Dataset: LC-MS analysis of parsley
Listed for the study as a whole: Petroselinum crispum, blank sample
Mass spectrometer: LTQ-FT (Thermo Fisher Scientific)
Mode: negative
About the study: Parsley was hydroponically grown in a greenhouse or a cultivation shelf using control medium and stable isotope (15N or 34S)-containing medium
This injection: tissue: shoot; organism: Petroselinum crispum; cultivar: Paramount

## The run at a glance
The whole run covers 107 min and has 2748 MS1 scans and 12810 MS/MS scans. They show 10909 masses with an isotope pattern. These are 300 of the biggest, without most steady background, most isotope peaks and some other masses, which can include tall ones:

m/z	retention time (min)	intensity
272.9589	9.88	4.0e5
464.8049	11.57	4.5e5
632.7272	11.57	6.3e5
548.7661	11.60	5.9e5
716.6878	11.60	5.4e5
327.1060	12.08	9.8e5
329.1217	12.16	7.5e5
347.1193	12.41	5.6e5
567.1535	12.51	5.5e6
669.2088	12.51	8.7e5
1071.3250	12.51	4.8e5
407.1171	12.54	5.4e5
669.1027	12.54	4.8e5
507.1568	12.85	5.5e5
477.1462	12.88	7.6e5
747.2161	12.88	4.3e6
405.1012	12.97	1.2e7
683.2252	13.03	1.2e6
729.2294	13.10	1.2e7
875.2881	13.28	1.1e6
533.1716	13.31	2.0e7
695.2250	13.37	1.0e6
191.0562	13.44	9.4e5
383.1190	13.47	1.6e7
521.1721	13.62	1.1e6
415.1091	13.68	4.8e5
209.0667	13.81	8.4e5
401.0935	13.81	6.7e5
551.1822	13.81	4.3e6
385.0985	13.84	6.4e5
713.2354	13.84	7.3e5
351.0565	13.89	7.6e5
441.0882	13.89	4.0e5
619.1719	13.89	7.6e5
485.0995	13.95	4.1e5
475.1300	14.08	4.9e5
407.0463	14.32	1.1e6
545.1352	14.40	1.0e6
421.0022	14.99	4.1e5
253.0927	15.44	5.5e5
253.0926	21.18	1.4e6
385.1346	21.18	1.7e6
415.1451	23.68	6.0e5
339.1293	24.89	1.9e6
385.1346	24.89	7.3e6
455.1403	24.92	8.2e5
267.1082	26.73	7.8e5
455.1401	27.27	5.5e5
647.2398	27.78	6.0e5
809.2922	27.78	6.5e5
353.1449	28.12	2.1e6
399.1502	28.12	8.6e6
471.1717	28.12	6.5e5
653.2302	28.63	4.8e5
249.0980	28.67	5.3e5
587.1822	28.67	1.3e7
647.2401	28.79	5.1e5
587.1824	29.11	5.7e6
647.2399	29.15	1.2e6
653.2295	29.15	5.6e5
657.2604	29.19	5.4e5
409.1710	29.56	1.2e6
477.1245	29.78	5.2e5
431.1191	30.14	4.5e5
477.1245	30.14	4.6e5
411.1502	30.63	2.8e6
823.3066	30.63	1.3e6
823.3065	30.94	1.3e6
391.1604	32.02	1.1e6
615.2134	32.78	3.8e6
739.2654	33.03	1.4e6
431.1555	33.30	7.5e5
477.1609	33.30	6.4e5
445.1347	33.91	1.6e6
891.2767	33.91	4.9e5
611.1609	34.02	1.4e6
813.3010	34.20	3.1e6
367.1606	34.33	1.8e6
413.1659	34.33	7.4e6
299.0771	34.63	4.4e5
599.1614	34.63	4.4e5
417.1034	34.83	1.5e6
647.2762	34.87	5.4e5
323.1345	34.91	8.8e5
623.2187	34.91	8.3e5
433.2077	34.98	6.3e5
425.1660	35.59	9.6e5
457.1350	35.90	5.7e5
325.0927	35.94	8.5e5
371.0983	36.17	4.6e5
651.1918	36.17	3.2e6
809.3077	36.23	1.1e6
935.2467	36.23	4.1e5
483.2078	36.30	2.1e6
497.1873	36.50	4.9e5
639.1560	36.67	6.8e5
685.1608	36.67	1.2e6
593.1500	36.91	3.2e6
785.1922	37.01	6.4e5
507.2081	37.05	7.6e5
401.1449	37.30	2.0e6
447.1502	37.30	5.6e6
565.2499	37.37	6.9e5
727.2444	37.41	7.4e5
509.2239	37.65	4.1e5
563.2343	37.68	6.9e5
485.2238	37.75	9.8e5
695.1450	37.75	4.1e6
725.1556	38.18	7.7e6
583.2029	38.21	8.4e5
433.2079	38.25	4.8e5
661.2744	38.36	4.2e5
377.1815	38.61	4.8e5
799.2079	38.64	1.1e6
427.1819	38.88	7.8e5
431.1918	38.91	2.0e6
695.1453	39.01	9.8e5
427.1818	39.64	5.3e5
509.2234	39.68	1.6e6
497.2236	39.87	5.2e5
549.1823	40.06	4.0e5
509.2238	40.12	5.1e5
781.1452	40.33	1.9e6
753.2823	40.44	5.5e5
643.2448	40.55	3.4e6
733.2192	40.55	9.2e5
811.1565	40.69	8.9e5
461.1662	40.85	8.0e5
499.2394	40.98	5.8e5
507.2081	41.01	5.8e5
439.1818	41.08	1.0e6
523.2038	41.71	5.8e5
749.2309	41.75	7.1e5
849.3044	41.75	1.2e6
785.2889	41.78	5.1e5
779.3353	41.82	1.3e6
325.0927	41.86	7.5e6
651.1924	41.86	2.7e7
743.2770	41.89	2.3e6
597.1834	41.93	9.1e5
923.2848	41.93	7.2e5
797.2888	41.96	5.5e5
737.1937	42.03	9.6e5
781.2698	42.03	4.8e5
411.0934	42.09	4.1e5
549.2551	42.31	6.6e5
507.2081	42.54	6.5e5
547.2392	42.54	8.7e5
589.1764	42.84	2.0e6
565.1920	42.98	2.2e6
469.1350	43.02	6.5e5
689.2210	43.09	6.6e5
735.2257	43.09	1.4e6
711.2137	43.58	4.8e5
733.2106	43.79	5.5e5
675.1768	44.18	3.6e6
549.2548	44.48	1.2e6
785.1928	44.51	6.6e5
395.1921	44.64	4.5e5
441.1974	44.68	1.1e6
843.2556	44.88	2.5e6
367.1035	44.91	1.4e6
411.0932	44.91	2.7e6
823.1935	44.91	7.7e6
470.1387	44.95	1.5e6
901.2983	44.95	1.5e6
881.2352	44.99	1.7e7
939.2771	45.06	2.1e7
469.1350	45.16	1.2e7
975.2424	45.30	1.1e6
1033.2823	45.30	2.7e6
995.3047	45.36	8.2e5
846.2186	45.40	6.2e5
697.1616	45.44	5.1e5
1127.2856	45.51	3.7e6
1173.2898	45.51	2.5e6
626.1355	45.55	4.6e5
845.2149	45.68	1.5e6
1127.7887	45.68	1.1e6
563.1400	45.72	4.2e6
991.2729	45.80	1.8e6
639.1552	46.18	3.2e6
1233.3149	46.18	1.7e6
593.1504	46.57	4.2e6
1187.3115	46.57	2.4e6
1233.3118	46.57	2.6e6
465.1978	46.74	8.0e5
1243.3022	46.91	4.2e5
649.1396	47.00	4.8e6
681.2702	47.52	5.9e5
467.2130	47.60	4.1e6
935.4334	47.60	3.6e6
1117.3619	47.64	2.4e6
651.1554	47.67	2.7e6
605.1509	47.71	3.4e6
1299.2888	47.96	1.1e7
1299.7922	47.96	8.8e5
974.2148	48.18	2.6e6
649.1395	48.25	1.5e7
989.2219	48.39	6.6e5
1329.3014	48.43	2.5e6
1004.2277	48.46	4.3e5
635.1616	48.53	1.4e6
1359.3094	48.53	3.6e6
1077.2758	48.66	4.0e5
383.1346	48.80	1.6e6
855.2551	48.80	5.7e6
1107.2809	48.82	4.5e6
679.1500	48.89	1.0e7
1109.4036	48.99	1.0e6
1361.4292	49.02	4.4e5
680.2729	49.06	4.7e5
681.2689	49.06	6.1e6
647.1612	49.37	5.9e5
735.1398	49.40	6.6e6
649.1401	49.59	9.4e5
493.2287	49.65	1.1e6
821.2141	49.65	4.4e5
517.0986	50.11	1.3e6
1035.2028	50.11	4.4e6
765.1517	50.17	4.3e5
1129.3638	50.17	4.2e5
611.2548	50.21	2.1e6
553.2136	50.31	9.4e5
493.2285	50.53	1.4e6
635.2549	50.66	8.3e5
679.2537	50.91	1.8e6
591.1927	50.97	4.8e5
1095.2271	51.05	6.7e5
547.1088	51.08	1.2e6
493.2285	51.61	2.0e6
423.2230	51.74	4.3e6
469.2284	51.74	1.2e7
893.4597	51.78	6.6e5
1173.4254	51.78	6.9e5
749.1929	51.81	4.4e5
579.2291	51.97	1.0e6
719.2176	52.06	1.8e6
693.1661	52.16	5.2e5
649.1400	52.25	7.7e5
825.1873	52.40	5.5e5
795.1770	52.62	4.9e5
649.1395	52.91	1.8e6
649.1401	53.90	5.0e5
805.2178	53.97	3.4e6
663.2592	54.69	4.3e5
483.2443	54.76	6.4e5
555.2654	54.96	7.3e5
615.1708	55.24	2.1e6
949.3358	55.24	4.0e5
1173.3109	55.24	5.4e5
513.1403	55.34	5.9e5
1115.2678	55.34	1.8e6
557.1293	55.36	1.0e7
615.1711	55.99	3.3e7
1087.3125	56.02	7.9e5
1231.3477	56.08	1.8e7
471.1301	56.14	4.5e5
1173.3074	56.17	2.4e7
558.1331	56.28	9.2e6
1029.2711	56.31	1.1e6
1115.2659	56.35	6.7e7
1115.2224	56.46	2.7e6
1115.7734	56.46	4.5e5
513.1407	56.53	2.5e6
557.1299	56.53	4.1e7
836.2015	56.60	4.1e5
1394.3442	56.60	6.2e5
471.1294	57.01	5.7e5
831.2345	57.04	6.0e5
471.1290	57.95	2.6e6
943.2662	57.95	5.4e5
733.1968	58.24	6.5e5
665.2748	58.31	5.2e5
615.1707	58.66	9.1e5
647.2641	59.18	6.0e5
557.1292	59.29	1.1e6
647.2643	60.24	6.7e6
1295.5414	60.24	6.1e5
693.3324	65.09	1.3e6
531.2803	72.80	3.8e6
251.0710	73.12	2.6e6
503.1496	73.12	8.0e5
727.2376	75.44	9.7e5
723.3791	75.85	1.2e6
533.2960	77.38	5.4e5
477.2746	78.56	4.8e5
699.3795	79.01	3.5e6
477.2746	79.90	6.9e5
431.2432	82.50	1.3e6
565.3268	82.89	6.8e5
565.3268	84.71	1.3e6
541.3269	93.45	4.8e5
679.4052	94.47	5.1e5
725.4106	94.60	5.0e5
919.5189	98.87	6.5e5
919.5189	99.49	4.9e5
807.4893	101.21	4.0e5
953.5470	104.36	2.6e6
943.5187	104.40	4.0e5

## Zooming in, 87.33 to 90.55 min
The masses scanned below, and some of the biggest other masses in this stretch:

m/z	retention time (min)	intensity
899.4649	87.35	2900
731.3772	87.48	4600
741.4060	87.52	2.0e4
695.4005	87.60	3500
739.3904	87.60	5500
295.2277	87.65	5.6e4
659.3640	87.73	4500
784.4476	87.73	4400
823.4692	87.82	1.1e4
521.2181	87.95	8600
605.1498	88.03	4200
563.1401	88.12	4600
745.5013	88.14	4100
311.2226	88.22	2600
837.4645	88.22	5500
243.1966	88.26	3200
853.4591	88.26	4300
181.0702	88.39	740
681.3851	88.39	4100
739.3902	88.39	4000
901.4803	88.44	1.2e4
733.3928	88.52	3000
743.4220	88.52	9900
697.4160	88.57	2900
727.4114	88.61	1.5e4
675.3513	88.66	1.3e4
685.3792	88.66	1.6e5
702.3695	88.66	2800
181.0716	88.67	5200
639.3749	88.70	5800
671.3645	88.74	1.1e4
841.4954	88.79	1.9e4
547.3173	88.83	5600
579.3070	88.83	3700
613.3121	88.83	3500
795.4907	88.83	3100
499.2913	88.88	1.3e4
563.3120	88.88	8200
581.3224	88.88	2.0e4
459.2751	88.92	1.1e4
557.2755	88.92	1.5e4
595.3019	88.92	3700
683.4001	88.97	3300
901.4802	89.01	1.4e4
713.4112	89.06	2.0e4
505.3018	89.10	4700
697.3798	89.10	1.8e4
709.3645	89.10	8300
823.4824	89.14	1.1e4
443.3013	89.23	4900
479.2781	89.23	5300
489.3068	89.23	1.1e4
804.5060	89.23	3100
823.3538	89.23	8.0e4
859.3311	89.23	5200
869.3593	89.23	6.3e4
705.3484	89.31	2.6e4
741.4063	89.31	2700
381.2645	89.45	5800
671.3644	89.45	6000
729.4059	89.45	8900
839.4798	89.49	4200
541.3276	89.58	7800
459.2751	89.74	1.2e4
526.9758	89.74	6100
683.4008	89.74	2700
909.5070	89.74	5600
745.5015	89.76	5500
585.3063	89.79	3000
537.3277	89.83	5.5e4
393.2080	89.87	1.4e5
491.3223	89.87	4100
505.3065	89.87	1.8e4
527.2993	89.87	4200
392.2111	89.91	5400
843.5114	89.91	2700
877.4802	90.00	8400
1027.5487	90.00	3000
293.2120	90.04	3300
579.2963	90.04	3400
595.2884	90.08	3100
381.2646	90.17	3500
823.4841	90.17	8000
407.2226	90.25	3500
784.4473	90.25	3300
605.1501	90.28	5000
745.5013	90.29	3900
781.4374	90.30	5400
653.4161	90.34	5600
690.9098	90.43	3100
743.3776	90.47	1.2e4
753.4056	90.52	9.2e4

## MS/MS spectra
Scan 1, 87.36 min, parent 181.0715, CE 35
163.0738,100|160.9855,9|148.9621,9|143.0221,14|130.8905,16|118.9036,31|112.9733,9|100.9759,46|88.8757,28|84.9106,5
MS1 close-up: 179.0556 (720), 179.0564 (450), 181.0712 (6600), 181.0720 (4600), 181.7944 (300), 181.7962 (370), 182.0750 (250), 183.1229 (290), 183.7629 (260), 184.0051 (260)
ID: Ion formula probably C6H13O6-. Some main peaks are unassigned, so the spectrum may be mixed.

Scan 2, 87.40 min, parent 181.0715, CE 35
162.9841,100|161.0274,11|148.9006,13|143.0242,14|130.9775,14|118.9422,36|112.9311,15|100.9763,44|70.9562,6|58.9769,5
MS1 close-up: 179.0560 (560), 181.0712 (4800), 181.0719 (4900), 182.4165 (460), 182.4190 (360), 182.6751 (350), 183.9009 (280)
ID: Ion formula probably C6H13O6-. Some main peaks are unassigned, so the spectrum may be mixed. The spectrum may be mixed.

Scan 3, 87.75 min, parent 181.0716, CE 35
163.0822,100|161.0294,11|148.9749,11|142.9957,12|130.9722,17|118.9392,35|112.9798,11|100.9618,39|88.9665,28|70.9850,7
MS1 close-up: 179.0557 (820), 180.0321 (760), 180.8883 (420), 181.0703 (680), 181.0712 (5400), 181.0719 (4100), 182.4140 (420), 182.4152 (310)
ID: Ion formula probably C6H13O6-. Some main peaks are unassigned, so the spectrum may be mixed. The spectrum may be mixed.

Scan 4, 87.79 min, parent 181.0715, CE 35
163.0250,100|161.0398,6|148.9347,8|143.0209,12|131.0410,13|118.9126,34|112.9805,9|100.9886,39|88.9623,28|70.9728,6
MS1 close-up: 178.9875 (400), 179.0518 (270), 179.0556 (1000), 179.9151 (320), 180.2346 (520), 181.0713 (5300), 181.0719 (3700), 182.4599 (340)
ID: Ion formula probably C6H13O6-. Some main peaks are unassigned, so the spectrum may be mixed.

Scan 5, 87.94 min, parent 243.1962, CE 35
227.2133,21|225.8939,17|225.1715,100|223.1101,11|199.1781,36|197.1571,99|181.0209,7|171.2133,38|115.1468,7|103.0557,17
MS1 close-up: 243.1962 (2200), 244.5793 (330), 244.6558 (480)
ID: Ion formula probably C14H27O3-. This scan alone may not settle the call. Some main peaks are unassigned, so the spectrum may be mixed.

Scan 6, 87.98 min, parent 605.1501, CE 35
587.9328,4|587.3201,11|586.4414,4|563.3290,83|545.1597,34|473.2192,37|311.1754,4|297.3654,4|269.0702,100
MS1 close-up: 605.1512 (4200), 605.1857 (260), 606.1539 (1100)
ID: Ion formula probably C28H29O15-. This scan alone may not settle the call. Some main peaks are unassigned, so the spectrum may be mixed.

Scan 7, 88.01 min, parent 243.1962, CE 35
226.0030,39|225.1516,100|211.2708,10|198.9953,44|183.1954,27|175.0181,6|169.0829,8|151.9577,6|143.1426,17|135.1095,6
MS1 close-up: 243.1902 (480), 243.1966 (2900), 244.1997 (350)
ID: Ion formula probably C14H27O3-. Some main peaks are unassigned, so the spectrum may be mixed.

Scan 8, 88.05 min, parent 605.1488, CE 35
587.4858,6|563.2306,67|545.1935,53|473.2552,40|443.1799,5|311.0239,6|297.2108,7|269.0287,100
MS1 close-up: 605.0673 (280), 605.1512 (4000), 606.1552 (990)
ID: Ion formula probably C28H29O15-. This scan alone may not settle the call. Some main peaks are unassigned, so the spectrum may be mixed.

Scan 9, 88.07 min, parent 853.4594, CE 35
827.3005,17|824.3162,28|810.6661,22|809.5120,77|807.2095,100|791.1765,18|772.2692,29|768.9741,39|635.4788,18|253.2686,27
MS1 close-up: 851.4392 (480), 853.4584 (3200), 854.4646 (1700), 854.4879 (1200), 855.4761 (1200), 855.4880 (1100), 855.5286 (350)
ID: Ion formula probably C44H69O16-. Some main peaks are unassigned, so the spectrum may be mixed.

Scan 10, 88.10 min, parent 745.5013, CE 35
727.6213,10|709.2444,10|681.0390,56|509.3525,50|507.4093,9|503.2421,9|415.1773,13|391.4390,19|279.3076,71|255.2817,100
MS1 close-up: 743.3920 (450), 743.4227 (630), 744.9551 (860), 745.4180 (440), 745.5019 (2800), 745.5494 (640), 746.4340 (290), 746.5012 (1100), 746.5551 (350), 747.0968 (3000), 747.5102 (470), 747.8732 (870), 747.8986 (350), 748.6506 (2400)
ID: Ion formula probably C40H74O10P-. This scan alone may not settle the call. Some main peaks are unassigned, so the spectrum may be mixed.

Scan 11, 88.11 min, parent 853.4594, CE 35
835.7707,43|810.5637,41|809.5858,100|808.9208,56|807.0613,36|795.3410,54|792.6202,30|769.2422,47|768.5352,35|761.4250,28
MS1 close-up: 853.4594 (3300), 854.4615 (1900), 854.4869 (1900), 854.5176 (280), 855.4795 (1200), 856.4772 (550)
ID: Ion formula probably C44H69O16-. Some main peaks are unassigned, so the spectrum may be mixed.

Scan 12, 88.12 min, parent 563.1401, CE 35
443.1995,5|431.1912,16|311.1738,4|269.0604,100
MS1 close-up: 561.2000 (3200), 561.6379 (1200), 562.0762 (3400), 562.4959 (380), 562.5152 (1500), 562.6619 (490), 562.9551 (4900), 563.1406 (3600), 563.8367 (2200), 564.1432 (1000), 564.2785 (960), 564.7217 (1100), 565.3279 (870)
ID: Ion formula probably C26H27O14-. This scan alone may not settle the call. (p = 0.70) The spectrum may be mixed.
Candidates for C26H28O14 [M-H]-, with the chance of each: 0.15 Apiin, O=c1cc(-c2ccc(O)cc2)oc2cc(OC3OC(CO)C(O)C(O)C3OC3OCC(O)(CO)C3O)cc(O)c12 | 0.85 not listed

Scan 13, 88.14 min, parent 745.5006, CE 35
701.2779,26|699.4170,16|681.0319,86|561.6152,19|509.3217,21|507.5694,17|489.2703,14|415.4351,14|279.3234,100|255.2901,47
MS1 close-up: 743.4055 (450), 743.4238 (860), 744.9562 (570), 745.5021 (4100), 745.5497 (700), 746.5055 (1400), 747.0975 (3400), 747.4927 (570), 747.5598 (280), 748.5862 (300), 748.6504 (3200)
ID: Ion formula probably C40H74O10P-. This scan alone may not settle the call. Some main peaks are unassigned, so the spectrum may be mixed.

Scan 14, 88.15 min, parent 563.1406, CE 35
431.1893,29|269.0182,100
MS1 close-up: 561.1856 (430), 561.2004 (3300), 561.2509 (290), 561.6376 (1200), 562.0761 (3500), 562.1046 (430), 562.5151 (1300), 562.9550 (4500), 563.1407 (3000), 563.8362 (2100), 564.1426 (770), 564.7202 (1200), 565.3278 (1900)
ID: Ion formula probably C26H27O14-. This scan alone may not settle the call. Some main peaks are unassigned, so the spectrum may be mixed. The spectrum may be mixed.

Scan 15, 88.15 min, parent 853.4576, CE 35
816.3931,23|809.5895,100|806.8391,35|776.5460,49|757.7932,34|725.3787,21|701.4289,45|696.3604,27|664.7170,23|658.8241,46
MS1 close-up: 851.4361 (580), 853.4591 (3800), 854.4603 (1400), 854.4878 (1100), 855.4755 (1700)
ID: Ion formula probably C44H69O16-. Some main peaks are unassigned, so the spectrum may be mixed.

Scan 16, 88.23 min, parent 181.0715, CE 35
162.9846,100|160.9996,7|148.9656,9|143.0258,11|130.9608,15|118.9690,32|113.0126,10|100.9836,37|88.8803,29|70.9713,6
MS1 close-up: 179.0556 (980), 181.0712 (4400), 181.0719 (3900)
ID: Ion formula probably C6H13O6-. Some main peaks are unassigned, so the spectrum may be mixed.

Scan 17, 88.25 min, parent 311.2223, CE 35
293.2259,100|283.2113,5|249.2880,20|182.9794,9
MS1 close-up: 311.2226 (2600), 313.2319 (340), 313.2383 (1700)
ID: Ion formula probably C18H31O4-. Some main peaks are unassigned, so the spectrum may be mixed.

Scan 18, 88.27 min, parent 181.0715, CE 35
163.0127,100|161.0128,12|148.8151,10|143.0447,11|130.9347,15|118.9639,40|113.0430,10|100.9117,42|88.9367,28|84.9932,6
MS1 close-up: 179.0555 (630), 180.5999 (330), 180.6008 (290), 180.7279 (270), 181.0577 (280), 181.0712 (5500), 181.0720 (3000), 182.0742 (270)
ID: Ion formula probably C6H13O6-. Some main peaks are unassigned, so the spectrum may be mixed.

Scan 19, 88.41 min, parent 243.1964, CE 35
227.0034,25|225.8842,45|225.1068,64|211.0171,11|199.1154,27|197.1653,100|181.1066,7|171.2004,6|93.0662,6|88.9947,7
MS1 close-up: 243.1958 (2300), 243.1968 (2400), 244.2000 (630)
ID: Ion formula probably C14H27O3-. Some main peaks are unassigned, so the spectrum may be mixed.

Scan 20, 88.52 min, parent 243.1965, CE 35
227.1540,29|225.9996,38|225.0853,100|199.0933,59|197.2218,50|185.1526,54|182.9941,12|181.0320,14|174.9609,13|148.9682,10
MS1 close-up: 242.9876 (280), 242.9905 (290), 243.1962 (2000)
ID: Ion formula probably C14H27O3-. Some main peaks are unassigned, so the spectrum may be mixed.

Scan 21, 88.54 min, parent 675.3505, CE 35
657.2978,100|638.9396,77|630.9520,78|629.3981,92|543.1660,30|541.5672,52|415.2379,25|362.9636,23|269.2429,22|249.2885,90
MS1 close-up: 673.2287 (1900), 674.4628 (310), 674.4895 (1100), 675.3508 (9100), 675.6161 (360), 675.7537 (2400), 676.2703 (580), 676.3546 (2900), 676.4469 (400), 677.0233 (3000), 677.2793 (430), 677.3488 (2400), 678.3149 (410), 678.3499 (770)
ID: Ion formula probably C33H56O12P-. Some main peaks are unassigned, so the spectrum may be mixed.

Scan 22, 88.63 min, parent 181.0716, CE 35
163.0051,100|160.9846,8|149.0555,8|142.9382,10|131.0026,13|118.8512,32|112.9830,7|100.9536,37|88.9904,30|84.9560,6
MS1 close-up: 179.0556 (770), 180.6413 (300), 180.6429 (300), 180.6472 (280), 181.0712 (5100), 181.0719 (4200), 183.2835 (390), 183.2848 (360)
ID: Ion formula probably C6H13O6-. Some main peaks are unassigned, so the spectrum may be mixed. The spectrum may be mixed.

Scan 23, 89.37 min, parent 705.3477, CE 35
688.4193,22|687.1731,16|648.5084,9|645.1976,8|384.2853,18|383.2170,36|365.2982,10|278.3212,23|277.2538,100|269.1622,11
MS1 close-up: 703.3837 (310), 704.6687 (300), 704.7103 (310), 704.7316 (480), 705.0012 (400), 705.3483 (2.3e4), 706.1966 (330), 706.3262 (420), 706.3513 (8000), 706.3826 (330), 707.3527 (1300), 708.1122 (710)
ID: Ranked ion formulas (unconfirmed): C42H49N4O4S-, score 0.09.

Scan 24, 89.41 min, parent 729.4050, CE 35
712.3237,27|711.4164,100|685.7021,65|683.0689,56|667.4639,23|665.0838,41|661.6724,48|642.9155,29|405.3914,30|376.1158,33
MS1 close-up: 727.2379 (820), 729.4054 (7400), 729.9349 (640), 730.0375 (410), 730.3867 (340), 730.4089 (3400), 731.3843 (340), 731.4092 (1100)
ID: Ion formula probably C37H61O14-. This ion alone may not settle the call. Some main peaks are unassigned, so the spectrum may be mixed.

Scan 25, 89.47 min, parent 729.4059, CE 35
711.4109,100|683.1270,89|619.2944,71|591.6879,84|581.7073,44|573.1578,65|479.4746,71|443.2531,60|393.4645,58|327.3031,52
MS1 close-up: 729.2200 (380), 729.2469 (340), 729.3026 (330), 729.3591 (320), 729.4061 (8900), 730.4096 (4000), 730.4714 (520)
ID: Ion formula probably C37H61O14-. Some main peaks are unassigned, so the spectrum may be mixed.

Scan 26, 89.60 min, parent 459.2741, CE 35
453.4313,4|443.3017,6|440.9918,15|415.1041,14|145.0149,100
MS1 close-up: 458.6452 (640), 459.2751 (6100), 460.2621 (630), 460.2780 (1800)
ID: Ranked ion formulas (unconfirmed): C27H39O6-, score 0.27.

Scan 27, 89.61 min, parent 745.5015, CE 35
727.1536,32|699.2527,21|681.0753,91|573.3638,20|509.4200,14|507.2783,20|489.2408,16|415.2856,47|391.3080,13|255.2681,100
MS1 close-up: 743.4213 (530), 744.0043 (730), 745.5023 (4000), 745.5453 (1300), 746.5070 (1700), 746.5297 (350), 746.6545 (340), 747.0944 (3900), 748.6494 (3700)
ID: Ion formula probably C40H74O10P-. This scan alone may not settle the call.

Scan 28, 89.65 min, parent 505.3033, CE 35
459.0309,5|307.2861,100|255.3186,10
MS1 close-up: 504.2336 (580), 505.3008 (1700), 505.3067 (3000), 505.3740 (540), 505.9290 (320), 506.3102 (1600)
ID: Ranked ion formulas (unconfirmed): C26H41N4O6-, score 0.12.

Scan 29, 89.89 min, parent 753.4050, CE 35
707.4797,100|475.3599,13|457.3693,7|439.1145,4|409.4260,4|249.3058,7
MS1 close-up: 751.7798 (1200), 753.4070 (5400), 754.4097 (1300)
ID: Ion formula probably C39H61O14-. This scan alone may not settle the call. Some main peaks are unassigned, so the spectrum may be mixed.

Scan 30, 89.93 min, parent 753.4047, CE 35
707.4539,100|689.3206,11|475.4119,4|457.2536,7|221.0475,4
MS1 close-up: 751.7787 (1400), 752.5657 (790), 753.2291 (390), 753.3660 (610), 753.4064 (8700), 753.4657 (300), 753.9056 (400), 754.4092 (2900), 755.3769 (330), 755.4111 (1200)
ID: Ion formula probably C39H61O14-. This scan alone may not settle the call. Some main peaks are unassigned, so the spectrum may be mixed.

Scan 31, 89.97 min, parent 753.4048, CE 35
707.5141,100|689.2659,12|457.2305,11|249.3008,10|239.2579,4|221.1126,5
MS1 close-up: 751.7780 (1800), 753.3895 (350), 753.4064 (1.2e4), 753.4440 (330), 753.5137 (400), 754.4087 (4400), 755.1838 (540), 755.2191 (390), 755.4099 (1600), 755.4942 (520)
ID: Ion formula probably C39H61O14-. This scan alone may not settle the call. Some main peaks are unassigned, so the spectrum may be mixed.

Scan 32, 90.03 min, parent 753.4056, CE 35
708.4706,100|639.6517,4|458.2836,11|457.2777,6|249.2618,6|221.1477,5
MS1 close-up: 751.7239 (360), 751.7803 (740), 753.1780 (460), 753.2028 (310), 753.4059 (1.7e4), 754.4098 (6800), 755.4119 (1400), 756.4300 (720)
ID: Ion formula probably C39H61O14-. This scan alone may not settle the call. Some main peaks are unassigned, so the spectrum may be mixed.

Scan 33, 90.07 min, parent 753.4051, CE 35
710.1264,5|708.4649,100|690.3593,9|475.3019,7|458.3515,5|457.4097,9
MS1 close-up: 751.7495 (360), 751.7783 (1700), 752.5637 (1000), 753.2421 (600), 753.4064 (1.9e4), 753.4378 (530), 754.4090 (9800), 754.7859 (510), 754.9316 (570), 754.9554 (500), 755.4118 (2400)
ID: Ion formula probably C39H61O14-. This scan alone may not settle the call. Some main peaks are unassigned, so the spectrum may be mixed.

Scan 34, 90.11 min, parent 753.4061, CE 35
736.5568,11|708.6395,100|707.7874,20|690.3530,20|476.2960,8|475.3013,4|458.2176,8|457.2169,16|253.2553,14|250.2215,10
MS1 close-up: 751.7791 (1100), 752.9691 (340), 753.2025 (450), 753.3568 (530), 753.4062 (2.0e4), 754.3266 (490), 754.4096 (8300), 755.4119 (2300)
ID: Ion formula probably C39H61O14-. This scan alone may not settle the call. Some main peaks are unassigned, so the spectrum may be mixed.

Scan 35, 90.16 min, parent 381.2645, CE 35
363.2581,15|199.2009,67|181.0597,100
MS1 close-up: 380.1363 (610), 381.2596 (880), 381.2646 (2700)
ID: Ion formula C22H37O5-; adduct and structure open. Some main peaks are unassigned, so the spectrum may be mixed.

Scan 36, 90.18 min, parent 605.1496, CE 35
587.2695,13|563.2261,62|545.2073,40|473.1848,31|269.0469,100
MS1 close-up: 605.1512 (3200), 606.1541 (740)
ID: Ion formula probably C28H29O15-. This scan alone may not settle the call.

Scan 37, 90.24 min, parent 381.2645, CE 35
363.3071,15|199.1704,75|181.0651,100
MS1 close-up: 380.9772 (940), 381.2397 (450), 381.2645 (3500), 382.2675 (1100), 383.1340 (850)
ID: Ion formula C22H37O5-; adduct and structure open. (p = 0.99).
Fragment ions: m/z 199.1704 C12H23O2- | m/z 181.0651 C13H9O-
Candidates for C22H38O5 [M-H]-, with the chance of each: 0.13 misoprostol, CCCCC(C)(O)CC=CC1C(O)CC(=O)C1CCCCCCC(=O)OC | 0.87 not listed

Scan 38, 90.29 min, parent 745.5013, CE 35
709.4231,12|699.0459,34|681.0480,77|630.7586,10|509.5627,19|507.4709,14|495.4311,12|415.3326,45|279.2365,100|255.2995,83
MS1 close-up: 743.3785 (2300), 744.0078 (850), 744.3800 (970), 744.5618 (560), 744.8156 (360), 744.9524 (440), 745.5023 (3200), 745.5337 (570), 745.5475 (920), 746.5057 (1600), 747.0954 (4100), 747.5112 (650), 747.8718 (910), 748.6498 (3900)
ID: Ion formula probably C40H74O10P-. Some main peaks are unassigned, so the spectrum may be mixed.

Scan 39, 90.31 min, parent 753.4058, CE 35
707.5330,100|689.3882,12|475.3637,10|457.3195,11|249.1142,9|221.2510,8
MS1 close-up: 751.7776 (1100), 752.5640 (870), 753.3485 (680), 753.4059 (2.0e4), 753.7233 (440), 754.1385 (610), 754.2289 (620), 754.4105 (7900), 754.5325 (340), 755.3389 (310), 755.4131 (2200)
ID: Ion formula probably C39H61O14-. Some main peaks are unassigned, so the spectrum may be mixed.

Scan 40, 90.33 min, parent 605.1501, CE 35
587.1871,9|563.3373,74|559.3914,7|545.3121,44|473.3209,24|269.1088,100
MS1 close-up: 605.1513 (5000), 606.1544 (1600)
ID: Ion formula probably C28H29O15-. This scan alone may not settle the call. Some main peaks are unassigned, so the spectrum may be mixed.

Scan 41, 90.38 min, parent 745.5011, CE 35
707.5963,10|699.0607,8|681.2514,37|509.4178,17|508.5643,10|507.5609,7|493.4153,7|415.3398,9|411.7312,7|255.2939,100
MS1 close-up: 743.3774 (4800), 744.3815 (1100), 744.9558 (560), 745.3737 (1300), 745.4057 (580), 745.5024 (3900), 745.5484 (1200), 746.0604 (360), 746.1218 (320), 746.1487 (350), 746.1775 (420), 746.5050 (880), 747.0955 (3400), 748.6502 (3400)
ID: Ion formula probably C40H74O10P-. This scan alone may not settle the call. Some main peaks are unassigned, so the spectrum may be mixed. The spectrum may be mixed.

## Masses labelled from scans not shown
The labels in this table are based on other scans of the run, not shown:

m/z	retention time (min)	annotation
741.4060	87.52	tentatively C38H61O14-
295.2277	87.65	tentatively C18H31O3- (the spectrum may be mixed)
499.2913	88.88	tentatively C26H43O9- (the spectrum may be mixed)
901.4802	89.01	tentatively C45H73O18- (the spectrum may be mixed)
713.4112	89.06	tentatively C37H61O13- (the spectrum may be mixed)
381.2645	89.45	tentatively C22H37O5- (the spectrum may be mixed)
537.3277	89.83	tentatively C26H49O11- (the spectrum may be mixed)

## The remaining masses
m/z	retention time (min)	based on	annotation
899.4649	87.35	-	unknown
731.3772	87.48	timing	probably [M+Cl]- of the molecule that gives 741.4060 (tentatively C37H60O12)
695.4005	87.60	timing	probably [M-H]- of the molecule that gives 741.4060 (tentatively C37H60O12)
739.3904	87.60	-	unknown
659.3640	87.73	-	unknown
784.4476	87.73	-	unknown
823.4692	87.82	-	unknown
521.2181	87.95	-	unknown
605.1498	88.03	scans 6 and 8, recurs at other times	tentatively C28H29O15- (the spectrum may be mixed) (perhaps background, or a peak's tail)
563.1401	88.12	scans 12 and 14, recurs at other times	tentatively C26H27O14- (the spectrum may be mixed) (perhaps background, or a peak's tail)
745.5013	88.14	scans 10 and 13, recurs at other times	tentatively C40H74O10P- (the spectrum may be mixed) (perhaps background, or a peak's tail)
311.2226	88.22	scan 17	tentatively C18H31O4- (the spectrum may be mixed)
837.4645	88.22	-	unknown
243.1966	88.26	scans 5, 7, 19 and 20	tentatively C14H27O3- (the spectrum may be mixed)
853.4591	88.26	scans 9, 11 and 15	tentatively C44H69O16- (the spectrum may be mixed)
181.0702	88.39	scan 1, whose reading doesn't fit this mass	unknown
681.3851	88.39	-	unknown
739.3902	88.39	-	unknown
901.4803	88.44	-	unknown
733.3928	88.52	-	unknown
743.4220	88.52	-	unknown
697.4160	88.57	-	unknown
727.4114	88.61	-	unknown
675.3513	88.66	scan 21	tentatively C33H56O12P- (the spectrum may be mixed)
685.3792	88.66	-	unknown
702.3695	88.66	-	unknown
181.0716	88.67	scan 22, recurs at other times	tentatively C6H13O6- (the spectrum may be mixed) (perhaps background, or a peak's tail)
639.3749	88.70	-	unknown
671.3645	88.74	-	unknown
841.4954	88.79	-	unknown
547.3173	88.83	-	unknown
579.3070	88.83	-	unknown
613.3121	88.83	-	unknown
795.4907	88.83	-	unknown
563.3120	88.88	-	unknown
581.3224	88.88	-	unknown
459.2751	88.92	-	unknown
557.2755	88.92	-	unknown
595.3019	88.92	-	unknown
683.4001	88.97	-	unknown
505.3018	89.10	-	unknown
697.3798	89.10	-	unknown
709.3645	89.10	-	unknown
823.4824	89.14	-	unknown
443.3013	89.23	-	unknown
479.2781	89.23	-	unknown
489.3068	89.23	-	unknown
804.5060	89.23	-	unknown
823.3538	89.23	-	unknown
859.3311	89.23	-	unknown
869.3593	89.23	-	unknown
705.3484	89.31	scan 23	unknown
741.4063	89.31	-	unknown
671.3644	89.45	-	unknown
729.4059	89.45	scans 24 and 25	tentatively C37H61O14- (the spectrum may be mixed)
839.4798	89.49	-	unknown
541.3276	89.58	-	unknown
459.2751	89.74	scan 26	unknown
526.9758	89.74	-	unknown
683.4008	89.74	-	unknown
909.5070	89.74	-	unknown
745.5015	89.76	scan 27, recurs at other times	tentatively C40H74O10P- (perhaps background, or a peak's tail)
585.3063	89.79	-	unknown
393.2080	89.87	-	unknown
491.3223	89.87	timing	probably [M-H]- of the molecule that gives 537.3277 (tentatively C25H48O9)
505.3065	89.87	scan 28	unknown
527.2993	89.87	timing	probably [M+Cl]- of the molecule that gives 537.3277 (tentatively C25H48O9)
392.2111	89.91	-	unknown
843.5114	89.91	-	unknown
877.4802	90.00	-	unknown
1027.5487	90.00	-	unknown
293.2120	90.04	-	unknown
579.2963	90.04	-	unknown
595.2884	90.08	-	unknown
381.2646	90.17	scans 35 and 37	probably C22H37O5- (the spectrum may be mixed)
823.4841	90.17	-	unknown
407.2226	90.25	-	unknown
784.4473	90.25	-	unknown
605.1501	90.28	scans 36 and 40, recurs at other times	tentatively C28H29O15- (perhaps background, or a peak's tail)
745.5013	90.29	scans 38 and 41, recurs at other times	tentatively C40H74O10P- (the spectrum may be mixed) (perhaps background, or a peak's tail)
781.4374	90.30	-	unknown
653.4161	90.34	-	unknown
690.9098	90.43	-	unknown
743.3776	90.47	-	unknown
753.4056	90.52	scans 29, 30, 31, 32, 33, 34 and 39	tentatively C39H61O14- (the spectrum may be mixed)

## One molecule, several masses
- At 87.52 min, 3 masses probably come from one molecule, C37H60O12: 741.4060 [M+HCOO]-, 695.4005 [M-H]- and 731.3772 [M+Cl]-.
- At 89.83 min, 3 masses probably come from one molecule, C25H48O9: 537.3277 [M+HCOO]-, 491.3223 [M-H]- and 527.2993 [M+Cl]-.